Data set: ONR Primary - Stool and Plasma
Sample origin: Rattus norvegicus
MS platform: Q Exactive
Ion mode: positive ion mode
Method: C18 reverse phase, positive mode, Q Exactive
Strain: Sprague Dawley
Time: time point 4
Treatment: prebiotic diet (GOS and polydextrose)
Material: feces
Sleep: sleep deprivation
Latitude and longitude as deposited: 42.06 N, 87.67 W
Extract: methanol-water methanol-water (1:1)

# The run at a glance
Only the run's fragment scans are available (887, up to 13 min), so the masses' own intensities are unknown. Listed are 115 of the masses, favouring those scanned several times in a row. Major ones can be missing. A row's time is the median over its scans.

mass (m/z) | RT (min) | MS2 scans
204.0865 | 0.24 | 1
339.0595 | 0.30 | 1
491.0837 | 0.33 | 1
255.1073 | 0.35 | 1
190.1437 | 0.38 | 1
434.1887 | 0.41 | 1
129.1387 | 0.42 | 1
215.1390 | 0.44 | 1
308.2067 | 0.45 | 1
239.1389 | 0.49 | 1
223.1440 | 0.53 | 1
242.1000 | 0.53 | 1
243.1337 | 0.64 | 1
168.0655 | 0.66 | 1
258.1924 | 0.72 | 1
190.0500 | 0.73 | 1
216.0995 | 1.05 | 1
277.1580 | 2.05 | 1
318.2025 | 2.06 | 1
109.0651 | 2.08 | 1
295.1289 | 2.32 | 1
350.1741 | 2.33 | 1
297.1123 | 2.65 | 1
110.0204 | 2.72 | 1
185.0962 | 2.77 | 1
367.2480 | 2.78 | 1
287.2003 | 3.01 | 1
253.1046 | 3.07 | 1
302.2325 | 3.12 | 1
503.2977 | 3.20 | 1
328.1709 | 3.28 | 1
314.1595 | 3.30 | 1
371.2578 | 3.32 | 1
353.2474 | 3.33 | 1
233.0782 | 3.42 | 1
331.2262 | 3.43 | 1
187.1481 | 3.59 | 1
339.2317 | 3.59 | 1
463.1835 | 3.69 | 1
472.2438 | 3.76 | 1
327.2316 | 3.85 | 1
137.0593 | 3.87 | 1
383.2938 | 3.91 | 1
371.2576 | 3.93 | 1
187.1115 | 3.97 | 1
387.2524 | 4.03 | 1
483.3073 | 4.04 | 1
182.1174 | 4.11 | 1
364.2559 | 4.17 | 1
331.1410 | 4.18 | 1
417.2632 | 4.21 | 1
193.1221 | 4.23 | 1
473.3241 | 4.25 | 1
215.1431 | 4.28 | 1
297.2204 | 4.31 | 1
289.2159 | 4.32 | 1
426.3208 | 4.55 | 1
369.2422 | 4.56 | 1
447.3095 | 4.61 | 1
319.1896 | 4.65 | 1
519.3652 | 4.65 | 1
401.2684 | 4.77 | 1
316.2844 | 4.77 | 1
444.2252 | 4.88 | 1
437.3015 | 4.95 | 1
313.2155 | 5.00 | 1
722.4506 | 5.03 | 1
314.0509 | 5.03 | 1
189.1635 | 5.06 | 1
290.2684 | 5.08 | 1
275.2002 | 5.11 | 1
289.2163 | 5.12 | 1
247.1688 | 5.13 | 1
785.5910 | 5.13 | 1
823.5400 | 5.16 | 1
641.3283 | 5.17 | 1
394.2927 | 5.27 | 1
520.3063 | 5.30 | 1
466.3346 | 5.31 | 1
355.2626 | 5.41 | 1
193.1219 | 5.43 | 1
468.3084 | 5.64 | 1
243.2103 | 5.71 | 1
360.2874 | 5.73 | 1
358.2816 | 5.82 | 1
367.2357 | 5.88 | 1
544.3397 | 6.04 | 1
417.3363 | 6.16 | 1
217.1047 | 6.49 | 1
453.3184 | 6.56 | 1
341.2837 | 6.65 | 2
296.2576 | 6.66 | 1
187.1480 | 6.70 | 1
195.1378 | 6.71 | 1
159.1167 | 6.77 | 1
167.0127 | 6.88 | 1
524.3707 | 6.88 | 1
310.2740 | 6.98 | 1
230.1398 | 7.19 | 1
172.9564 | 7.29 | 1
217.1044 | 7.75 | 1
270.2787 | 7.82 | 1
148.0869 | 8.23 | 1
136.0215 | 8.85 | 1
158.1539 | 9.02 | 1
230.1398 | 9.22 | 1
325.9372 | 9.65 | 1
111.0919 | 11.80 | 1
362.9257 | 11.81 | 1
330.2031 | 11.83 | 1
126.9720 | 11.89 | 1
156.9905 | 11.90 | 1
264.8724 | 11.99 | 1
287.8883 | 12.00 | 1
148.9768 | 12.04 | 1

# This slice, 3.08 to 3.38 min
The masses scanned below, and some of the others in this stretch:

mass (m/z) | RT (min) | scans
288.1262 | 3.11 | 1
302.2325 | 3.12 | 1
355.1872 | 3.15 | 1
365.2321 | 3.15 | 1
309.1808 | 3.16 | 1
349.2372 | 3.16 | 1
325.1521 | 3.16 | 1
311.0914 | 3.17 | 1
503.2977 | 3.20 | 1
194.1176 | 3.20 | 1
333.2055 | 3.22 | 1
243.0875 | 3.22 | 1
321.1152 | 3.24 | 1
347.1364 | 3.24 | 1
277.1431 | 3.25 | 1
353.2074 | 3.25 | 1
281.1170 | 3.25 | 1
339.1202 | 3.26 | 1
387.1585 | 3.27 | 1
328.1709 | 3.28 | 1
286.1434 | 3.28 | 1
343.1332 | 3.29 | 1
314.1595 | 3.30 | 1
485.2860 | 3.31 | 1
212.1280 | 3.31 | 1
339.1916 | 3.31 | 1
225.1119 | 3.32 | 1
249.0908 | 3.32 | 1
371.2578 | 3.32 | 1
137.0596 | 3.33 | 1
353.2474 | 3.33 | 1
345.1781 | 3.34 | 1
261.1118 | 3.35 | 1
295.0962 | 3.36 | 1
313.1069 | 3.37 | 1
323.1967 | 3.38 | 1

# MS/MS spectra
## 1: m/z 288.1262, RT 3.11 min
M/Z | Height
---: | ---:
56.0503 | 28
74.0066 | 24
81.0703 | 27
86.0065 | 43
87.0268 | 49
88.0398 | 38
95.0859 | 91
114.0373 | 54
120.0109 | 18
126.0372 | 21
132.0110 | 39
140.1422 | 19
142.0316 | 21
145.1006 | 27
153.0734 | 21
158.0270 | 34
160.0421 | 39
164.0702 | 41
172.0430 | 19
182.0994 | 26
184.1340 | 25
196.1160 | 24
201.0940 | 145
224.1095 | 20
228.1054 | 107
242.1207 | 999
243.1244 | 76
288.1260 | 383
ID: Composition C13H22NO4S+; not identified further.
Annotated peaks: m/z 288.1260 C13H22NO4S+ precursor; m/z 242.1207 C12H20NO2S+; m/z 228.1054 C11H18NO2S+; m/z 201.0940 C10H17O2S+; m/z 164.0702 C9H10NO2+; m/z 114.0373 C5H8NS+; m/z 95.0859 C7H11+; m/z 87.0268 C4H7S+; m/z 86.0065 C3H4NS+

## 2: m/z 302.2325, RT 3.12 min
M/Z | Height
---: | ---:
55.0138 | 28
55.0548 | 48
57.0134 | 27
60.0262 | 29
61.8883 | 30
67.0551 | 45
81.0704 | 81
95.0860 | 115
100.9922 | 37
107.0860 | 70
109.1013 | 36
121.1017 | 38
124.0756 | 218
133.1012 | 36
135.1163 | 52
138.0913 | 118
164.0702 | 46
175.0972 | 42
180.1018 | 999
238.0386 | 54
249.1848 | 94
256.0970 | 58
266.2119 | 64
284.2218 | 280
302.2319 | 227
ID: Ion C16H32NO4+, likely [M+H]+ of C16H31NO4; structure open. Much of the strong signal is not assigned to this ion.

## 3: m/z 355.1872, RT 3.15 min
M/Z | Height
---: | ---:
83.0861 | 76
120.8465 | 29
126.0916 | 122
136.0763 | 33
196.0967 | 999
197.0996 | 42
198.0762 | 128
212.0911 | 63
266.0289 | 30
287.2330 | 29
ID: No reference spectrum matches. No formula scored well. Low-mass fragments fit 126.0916 C7H12NO+, 83.0861 C6H11+.

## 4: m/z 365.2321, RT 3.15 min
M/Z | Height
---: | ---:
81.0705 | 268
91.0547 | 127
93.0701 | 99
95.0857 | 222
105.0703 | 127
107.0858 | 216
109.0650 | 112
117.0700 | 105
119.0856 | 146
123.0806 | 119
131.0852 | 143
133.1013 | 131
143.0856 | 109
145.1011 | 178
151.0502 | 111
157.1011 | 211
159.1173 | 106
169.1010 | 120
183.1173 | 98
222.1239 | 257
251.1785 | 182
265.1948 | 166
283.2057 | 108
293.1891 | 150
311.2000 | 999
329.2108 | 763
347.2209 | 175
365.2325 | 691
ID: Ion C21H33O5+, likely [M+H]+ of C21H32O5; structure open.
Chance of each structure for C21H32O5 [M+H]+: 3a,11b,21-Trihydroxy-20-oxo-5b-pregnan-18-al, CC12CCC(O)CC1CCC1C2C(O)CC2(C=O)C(C(=O)CO)CCC12, p=27%; Tetrahydrocortisone, CC12CCC(O)CC1CCC1C2C(=O)CC2(C)C1CCC2(O)C(=O)CO, p=16%; Tetrahydroaldosterone, CC12CCC(O)CC1CCC1C2C2CC3(C(O)O2)C(C(=O)CO)CCC13, p=5%; none of these, p=52%
Annotated peaks: m/z 365.2325 C21H33O5+ precursor; m/z 329.2108 C21H29O3+; m/z 311.2000 C21H27O2+; m/z 283.2057 C20H27O+; m/z 265.1948 C20H25+; m/z 183.1173 C14H15+; m/z 169.1010 C13H13+; m/z 159.1173 C12H15+; m/z 157.1011 C12H13+; m/z 145.1011 C11H13+; m/z 143.0856 C11H11+; m/z 133.1013 C10H13+; m/z 131.0852 C10H11+; m/z 123.0806 C8H11O+; m/z 119.0856 C9H11+; m/z 117.0700 C9H9+; m/z 109.0650 C7H9O+; m/z 107.0858 C8H11+; m/z 105.0703 C8H9+; m/z 95.0857 C7H11+; m/z 93.0701 C7H9+; m/z 91.0547 C7H7+; m/z 81.0705 C6H9+

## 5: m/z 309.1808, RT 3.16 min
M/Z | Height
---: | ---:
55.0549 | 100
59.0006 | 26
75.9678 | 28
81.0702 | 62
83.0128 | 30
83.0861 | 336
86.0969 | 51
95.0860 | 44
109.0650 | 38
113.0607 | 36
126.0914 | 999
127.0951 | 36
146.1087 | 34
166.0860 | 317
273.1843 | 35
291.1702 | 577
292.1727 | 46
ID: Ion formula probably C16H25N2O4+. This spectrum alone may not be enough to confirm it.
Annotated peaks: m/z 291.1702 C16H23N2O3+; m/z 166.0860 C9H12NO2+; m/z 126.0914 C7H12NO+; m/z 95.0860 C7H11+; m/z 86.0969 C5H12N+; m/z 83.0861 C6H11+; m/z 81.0702 C6H9+; m/z 55.0549 C4H7+

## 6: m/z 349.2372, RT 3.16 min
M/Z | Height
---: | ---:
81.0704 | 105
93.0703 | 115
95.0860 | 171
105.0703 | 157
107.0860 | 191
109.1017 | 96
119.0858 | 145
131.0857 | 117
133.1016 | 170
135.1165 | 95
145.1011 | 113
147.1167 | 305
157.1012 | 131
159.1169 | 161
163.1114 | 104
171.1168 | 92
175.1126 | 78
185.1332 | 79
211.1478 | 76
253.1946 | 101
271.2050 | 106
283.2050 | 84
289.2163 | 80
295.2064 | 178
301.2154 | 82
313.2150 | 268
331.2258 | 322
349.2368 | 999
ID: Composition C21H33O4+; not identified further.
Annotated peaks: m/z 349.2368 C21H33O4+ precursor; m/z 295.2064 C21H27O+; m/z 289.2163 C19H29O2+; m/z 253.1946 C19H25+; m/z 185.1332 C14H17+; m/z 175.1126 C12H15O+; m/z 171.1168 C13H15+; m/z 163.1114 C11H15O+; m/z 159.1169 C12H15+; m/z 157.1012 C12H13+; m/z 147.1167 C11H15+; m/z 145.1011 C11H13+; m/z 135.1165 C10H15+; m/z 133.1016 C10H13+; m/z 131.0857 C10H11+; m/z 119.0858 C9H11+; m/z 109.1017 C8H13+; m/z 107.0860 C8H11+; m/z 105.0703 C8H9+; m/z 95.0860 C7H11+; m/z 93.0703 C7H9+; m/z 81.0704 C6H9+

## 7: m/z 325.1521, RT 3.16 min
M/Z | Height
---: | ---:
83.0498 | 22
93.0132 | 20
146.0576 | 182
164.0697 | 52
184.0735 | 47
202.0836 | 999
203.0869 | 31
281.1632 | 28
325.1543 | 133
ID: Ion C17H22N2NaO3+, likely [M+Na]+ of C17H22N2O3; structure open.
Annotated peaks: m/z 325.1543 C17H22N2NaO3+ precursor; m/z 202.0836 C10H13NNaO2+; m/z 146.0576 C7H9NNaO+

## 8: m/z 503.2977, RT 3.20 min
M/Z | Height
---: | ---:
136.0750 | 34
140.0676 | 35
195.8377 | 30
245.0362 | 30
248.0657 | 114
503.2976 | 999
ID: Ion formula probably C27H44NaO7+. This scan alone may not settle the call.

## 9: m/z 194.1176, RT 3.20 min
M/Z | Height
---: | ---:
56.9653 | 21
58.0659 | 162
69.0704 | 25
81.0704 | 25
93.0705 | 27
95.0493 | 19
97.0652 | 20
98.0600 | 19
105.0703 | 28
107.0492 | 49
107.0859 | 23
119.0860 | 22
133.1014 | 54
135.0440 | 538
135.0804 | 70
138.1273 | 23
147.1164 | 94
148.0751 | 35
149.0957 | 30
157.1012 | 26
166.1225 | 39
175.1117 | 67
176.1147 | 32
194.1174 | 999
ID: Tentatively (4-carboxyphenyl)methyl-trimethylazanium, C[N+](C)(C)Cc1ccc(C(=O)O)cc1 (C11H16NO2, [M]+).
Chance of each structure for C11H16NO2 [M]+: (4-carboxyphenyl)methyl-trimethylazanium, C[N+](C)(C)Cc1ccc(C(=O)O)cc1, p=51%; (3-carboxyphenyl)methyl-trimethylazanium, C[N+](C)(C)Cc1cccc(C(=O)O)c1, p=6%; none of these, p=43%
Annotated peaks: m/z 194.1174 C11H16NO2+ precursor; m/z 166.1225 C10H16NO+; m/z 149.0957 C10H13O+; m/z 148.0751 C9H10NO+; m/z 138.1273 C9H16N+; m/z 135.0804 C9H11O+; m/z 135.0440 C8H7O2+; m/z 133.1014 C10H13+; m/z 119.0860 C9H11+; m/z 107.0859 C8H11+; m/z 107.0492 C7H7O+; m/z 105.0703 C8H9+; m/z 93.0705 C7H9+; m/z 81.0704 C6H9+; m/z 69.0704 C5H9+; m/z 58.0659 C3H8N+

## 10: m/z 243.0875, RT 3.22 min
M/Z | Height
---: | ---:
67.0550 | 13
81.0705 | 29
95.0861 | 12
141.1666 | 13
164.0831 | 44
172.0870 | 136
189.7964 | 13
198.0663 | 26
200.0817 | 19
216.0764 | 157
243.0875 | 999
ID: [M+H]+ of C12H10N4O2, probably lumichrome, Cc1cc2nc3[nH]c(=O)[nH]c(=O)c3nc2cc1C. Likely class: Pteridines and derivatives.
Chance of each structure for C12H10N4O2 [M+H]+: lumichrome, Cc1cc2nc3[nH]c(=O)[nH]c(=O)c3nc2cc1C, p=89%; none of these, p=11%
Annotated peaks: m/z 243.0875 C12H11N4O2+ precursor; m/z 216.0764 C11H10N3O2+; m/z 200.0817 C11H10N3O+; m/z 198.0663 C11H8N3O+; m/z 172.0870 C10H10N3+; m/z 67.0550 C5H7+

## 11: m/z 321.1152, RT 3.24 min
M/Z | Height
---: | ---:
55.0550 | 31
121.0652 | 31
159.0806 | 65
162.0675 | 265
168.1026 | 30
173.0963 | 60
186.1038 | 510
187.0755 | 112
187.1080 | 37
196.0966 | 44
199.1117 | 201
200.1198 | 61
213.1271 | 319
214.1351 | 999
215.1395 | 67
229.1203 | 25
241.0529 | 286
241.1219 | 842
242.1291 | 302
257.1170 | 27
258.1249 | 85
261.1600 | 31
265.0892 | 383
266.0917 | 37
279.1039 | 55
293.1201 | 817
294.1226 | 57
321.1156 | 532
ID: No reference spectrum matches. Tentative formulas, best first: C17H21O4S+, score 0.58. Assuming C17H21O4S+: peaks explained: 293.1201 C16H21O3S+, 265.0892 C14H17O3S+, 241.1219 C16H17O2+, 241.0529 C11H13O4S+, 213.1271 C15H17O+, 199.1117 C14H15O+, 187.0755 C12H11O2+, 173.0963 C12H13O+, 159.0806 C11H11O+. Precursor loses CO to 293.1201.

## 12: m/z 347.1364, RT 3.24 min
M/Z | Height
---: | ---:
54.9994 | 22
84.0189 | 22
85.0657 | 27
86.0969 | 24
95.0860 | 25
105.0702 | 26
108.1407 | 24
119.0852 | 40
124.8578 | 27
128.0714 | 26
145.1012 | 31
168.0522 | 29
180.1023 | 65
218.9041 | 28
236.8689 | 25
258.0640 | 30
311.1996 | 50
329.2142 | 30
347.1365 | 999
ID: Ion C19H20N2NaO3+, likely [M+Na]+ of C19H20N2O3; structure open. Another ion of the same compound would help confirm this.
Annotated peaks: m/z 347.1365 C19H20N2NaO3+ precursor; m/z 180.1023 C10H14NO2+; m/z 145.1012 C11H13+; m/z 128.0714 C6H10NO2+; m/z 119.0852 C9H11+; m/z 105.0702 C8H9+; m/z 95.0860 C7H11+; m/z 86.0969 C5H12N+; m/z 85.0657 C5H9O+

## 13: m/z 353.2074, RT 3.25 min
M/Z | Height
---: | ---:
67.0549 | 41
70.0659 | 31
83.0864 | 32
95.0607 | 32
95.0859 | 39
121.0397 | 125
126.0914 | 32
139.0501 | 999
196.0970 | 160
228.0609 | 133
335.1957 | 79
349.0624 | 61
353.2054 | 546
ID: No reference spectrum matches. Tentative formulas, best first: C18H29N2O5+, score 0.85. If right, neutral C18H28N2O5, [M+H]+. Assuming C18H29N2O5+: fragments: 196.0970 C10H14NO3+, 139.0501 C6H7N2O2+, 121.0397 C6H5N2O+, 67.0549 C5H7+.

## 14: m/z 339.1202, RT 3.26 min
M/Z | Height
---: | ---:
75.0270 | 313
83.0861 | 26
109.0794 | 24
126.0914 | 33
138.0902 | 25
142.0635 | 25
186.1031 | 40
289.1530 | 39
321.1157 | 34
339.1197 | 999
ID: Composition C18H20NaO5+; not identified further. Another ion of the same compound would help confirm this.

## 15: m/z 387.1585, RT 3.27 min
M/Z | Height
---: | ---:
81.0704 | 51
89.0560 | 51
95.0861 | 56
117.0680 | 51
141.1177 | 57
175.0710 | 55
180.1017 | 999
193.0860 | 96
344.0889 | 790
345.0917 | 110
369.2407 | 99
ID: Ion formula probably C17H27N2O6S+. This scan alone may not settle the call.
Annotated peaks: m/z 193.0860 C11H13O3+; m/z 180.1017 C10H14NO2+; m/z 175.0710 C6H11N2O4+; m/z 95.0861 C7H11+; m/z 81.0704 C6H9+

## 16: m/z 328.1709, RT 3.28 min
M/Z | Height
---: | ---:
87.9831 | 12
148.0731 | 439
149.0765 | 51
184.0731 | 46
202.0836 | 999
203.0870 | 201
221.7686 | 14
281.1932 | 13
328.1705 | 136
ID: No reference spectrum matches. Tentative formulas, best first: C11H26N3O8+, score 0.25.

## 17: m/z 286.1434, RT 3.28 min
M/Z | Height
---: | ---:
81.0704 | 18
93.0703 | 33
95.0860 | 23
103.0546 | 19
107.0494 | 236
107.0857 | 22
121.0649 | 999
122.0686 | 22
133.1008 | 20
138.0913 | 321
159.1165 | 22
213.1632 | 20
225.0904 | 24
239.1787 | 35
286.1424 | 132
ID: [M+H]+ of C17H19NO3, probably 3-(4-hydroxyphenyl)-N-[2-(4-hydroxyphenyl)ethyl]propanamide, O=C(CCc1ccc(O)cc1)NCCc1ccc(O)cc1.
Chance of each structure for C17H19NO3 [M+H]+: 3-(4-hydroxyphenyl)-N-[2-(4-hydroxyphenyl)ethyl]propanamide, O=C(CCc1ccc(O)cc1)NCCc1ccc(O)cc1, p=72%; none of these, p=28%
Annotated peaks: m/z 286.1424 C17H20NO3+ precursor; m/z 138.0913 C8H12NO+ (*NCCc1ccc(O)cc1); m/z 121.0649 C8H9O+ (*CCc1ccc(O)cc1); m/z 107.0494 C7H7O+ hydroxybenzyl

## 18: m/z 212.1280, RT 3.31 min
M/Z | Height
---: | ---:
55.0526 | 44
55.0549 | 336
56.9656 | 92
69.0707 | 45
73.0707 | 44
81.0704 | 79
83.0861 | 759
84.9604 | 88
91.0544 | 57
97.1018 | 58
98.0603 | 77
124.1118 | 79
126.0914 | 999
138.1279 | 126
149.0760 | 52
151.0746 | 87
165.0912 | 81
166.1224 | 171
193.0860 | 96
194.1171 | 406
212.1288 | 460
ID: Ion C11H18NO3+, likely [M+H]+ of C11H17NO3; structure open.
Annotated peaks: m/z 212.1288 C11H18NO3+ precursor; m/z 194.1171 C11H16NO2+; m/z 166.1224 C10H16NO+; m/z 165.0912 C10H13O2+; m/z 151.0746 C9H11O2+; m/z 138.1279 C9H16N+; m/z 126.0914 C7H12NO+; m/z 124.1118 C8H14N+; m/z 98.0603 C5H8NO+; m/z 97.1018 C7H13+; m/z 91.0544 C7H7+; m/z 83.0861 C6H11+; m/z 81.0704 C6H9+; m/z 69.0707 C5H9+; m/z 55.0549 C4H7+

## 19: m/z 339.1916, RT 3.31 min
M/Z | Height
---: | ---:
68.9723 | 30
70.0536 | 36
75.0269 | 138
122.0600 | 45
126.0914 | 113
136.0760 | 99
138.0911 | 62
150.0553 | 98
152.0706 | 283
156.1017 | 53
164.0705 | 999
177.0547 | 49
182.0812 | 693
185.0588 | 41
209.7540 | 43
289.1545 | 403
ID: Ion formula probably C20H28NaO3+. Another ion of the same compound would help confirm this. Much of the strong signal is not assigned to this ion.

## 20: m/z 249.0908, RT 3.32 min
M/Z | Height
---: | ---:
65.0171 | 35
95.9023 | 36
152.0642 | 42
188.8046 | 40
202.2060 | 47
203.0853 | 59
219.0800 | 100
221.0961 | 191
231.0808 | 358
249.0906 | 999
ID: Ion C17H13O2+, likely [M+H]+ of C17H12O2; structure open.
Annotated peaks: m/z 249.0906 C17H13O2+ precursor; m/z 231.0808 C17H11O+; m/z 221.0961 C16H13O+; m/z 219.0800 C16H11O+; m/z 203.0853 C16H11+

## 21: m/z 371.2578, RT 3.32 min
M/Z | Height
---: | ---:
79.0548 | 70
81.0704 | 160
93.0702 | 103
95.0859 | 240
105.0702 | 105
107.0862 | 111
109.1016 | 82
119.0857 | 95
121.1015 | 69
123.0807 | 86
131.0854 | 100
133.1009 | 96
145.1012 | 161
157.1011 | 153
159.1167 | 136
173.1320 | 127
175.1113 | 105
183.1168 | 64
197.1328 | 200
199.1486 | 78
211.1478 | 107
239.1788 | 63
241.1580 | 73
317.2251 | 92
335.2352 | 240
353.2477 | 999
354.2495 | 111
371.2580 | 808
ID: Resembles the [M+H-H2O]+ spectrum of Deoxycholic acid (CC(CCC(=O)O)C1CCC2C3CCC4CC(O)CCC4(C)C3CC(O)C12C, m/z 375.2894); the precursor differs by -H4. (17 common, 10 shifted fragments) Ion formula C24H35O3+. The formula is firmer than the structure.
Annotated peaks: m/z 371.2580 C24H35O3+ precursor; m/z 353.2477 C24H33O2+; m/z 211.1478 C16H19+; m/z 199.1486 C15H19+; m/z 197.1328 C15H17+; m/z 183.1168 C14H15+; m/z 173.1320 C13H17+; m/z 159.1167 C12H15+; m/z 157.1011 C12H13+; m/z 145.1012 C11H13+; m/z 133.1009 C10H13+; m/z 131.0854 C10H11+; m/z 121.1015 C9H13+; m/z 119.0857 C9H11+; m/z 109.1016 C8H13+; m/z 107.0862 C8H11+; m/z 105.0702 C8H9+; m/z 95.0859 C7H11+; m/z 93.0702 C7H9+; m/z 81.0704 C6H9+; m/z 79.0548 C6H7+

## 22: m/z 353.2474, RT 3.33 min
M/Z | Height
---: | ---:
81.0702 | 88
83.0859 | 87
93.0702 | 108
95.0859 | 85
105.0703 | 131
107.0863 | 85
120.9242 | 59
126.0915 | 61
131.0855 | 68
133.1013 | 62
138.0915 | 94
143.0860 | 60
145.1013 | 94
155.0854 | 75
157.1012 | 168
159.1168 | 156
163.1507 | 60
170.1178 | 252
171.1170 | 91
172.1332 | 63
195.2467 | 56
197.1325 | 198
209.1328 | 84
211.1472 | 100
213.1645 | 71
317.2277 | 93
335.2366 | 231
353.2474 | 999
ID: Composition C24H33O2+; not identified further.
Annotated peaks: m/z 353.2474 C24H33O2+ precursor; m/z 335.2366 C24H31O+; m/z 317.2277 C24H29+; m/z 213.1645 C16H21+; m/z 209.1328 C16H17+; m/z 197.1325 C15H17+; m/z 171.1170 C13H15+; m/z 159.1168 C12H15+; m/z 157.1012 C12H13+; m/z 155.0854 C12H11+; m/z 145.1013 C11H13+; m/z 143.0860 C11H11+; m/z 133.1013 C10H13+; m/z 131.0855 C10H11+; m/z 107.0863 C8H11+; m/z 105.0703 C8H9+; m/z 95.0859 C7H11+; m/z 93.0702 C7H9+; m/z 83.0859 C6H11+; m/z 81.0702 C6H9+

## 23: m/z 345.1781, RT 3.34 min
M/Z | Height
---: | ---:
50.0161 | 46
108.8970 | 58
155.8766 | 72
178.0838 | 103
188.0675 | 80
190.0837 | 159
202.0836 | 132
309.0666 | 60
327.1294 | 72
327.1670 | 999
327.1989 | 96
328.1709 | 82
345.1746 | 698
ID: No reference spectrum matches. Tentative formulas, best first: C20H23F2N2O+, score 0.85. If right, neutral C20H22F2N2O, [M+H]+.

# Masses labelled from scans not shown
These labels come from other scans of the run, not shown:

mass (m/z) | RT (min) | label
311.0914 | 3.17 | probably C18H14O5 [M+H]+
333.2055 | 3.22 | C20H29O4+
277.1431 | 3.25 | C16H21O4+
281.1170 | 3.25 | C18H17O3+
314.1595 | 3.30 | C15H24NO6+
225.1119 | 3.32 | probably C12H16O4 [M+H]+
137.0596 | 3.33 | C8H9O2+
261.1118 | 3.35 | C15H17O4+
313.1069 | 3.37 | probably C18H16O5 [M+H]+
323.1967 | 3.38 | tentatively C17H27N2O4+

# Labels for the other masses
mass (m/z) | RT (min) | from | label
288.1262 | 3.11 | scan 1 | C13H22NO4S+
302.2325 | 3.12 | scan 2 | probably C16H31NO4 [M+H]+ (the spectrum may be mixed)
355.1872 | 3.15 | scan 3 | unknown
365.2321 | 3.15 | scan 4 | probably C21H32O5 [M+H]+
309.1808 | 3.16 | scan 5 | tentatively C16H25N2O4+
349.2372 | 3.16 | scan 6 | C21H33O4+
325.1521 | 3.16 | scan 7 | probably C17H22N2O3 [M+Na]+
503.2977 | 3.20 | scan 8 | tentatively C27H44NaO7+
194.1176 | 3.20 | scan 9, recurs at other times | tentatively (4-carboxyphenyl)methyl-trimethylazanium, C11H16NO2 [M]+, usually a lab contaminant (perhaps background, or a peak's tail)
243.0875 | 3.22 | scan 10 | likely lumichrome, C12H10N4O2 [M+H]+
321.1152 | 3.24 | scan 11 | unknown
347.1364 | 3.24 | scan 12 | probably C19H20N2O3 [M+Na]+
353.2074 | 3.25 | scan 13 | unknown
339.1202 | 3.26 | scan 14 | probably C18H20NaO5+
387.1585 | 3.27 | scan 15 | tentatively C17H27N2O6S+
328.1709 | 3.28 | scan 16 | unknown
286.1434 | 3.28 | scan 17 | likely 3-(4-hydroxyphenyl)-N-[2-(4-hydroxyphenyl)ethyl]propanamide, C17H19NO3 [M+H]+
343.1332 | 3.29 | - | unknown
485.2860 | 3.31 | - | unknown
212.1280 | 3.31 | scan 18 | probably C11H17NO3 [M+H]+
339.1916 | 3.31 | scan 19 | tentatively C20H28NaO3+ (the spectrum may be mixed)
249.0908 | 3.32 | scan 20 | probably C17H12O2 [M+H]+
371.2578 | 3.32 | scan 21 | C24H35O3+
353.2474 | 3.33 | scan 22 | C24H33O2+
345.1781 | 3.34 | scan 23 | unknown
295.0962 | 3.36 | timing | probably [M+H-H2O]+ of the molecule that gives 313.1069 (C18H16O5)

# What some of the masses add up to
- At 3.37 min, 2 masses probably come from one molecule, C18H16O5: 313.1069 [M+H]+ and 295.0962 [M+H-H2O]+.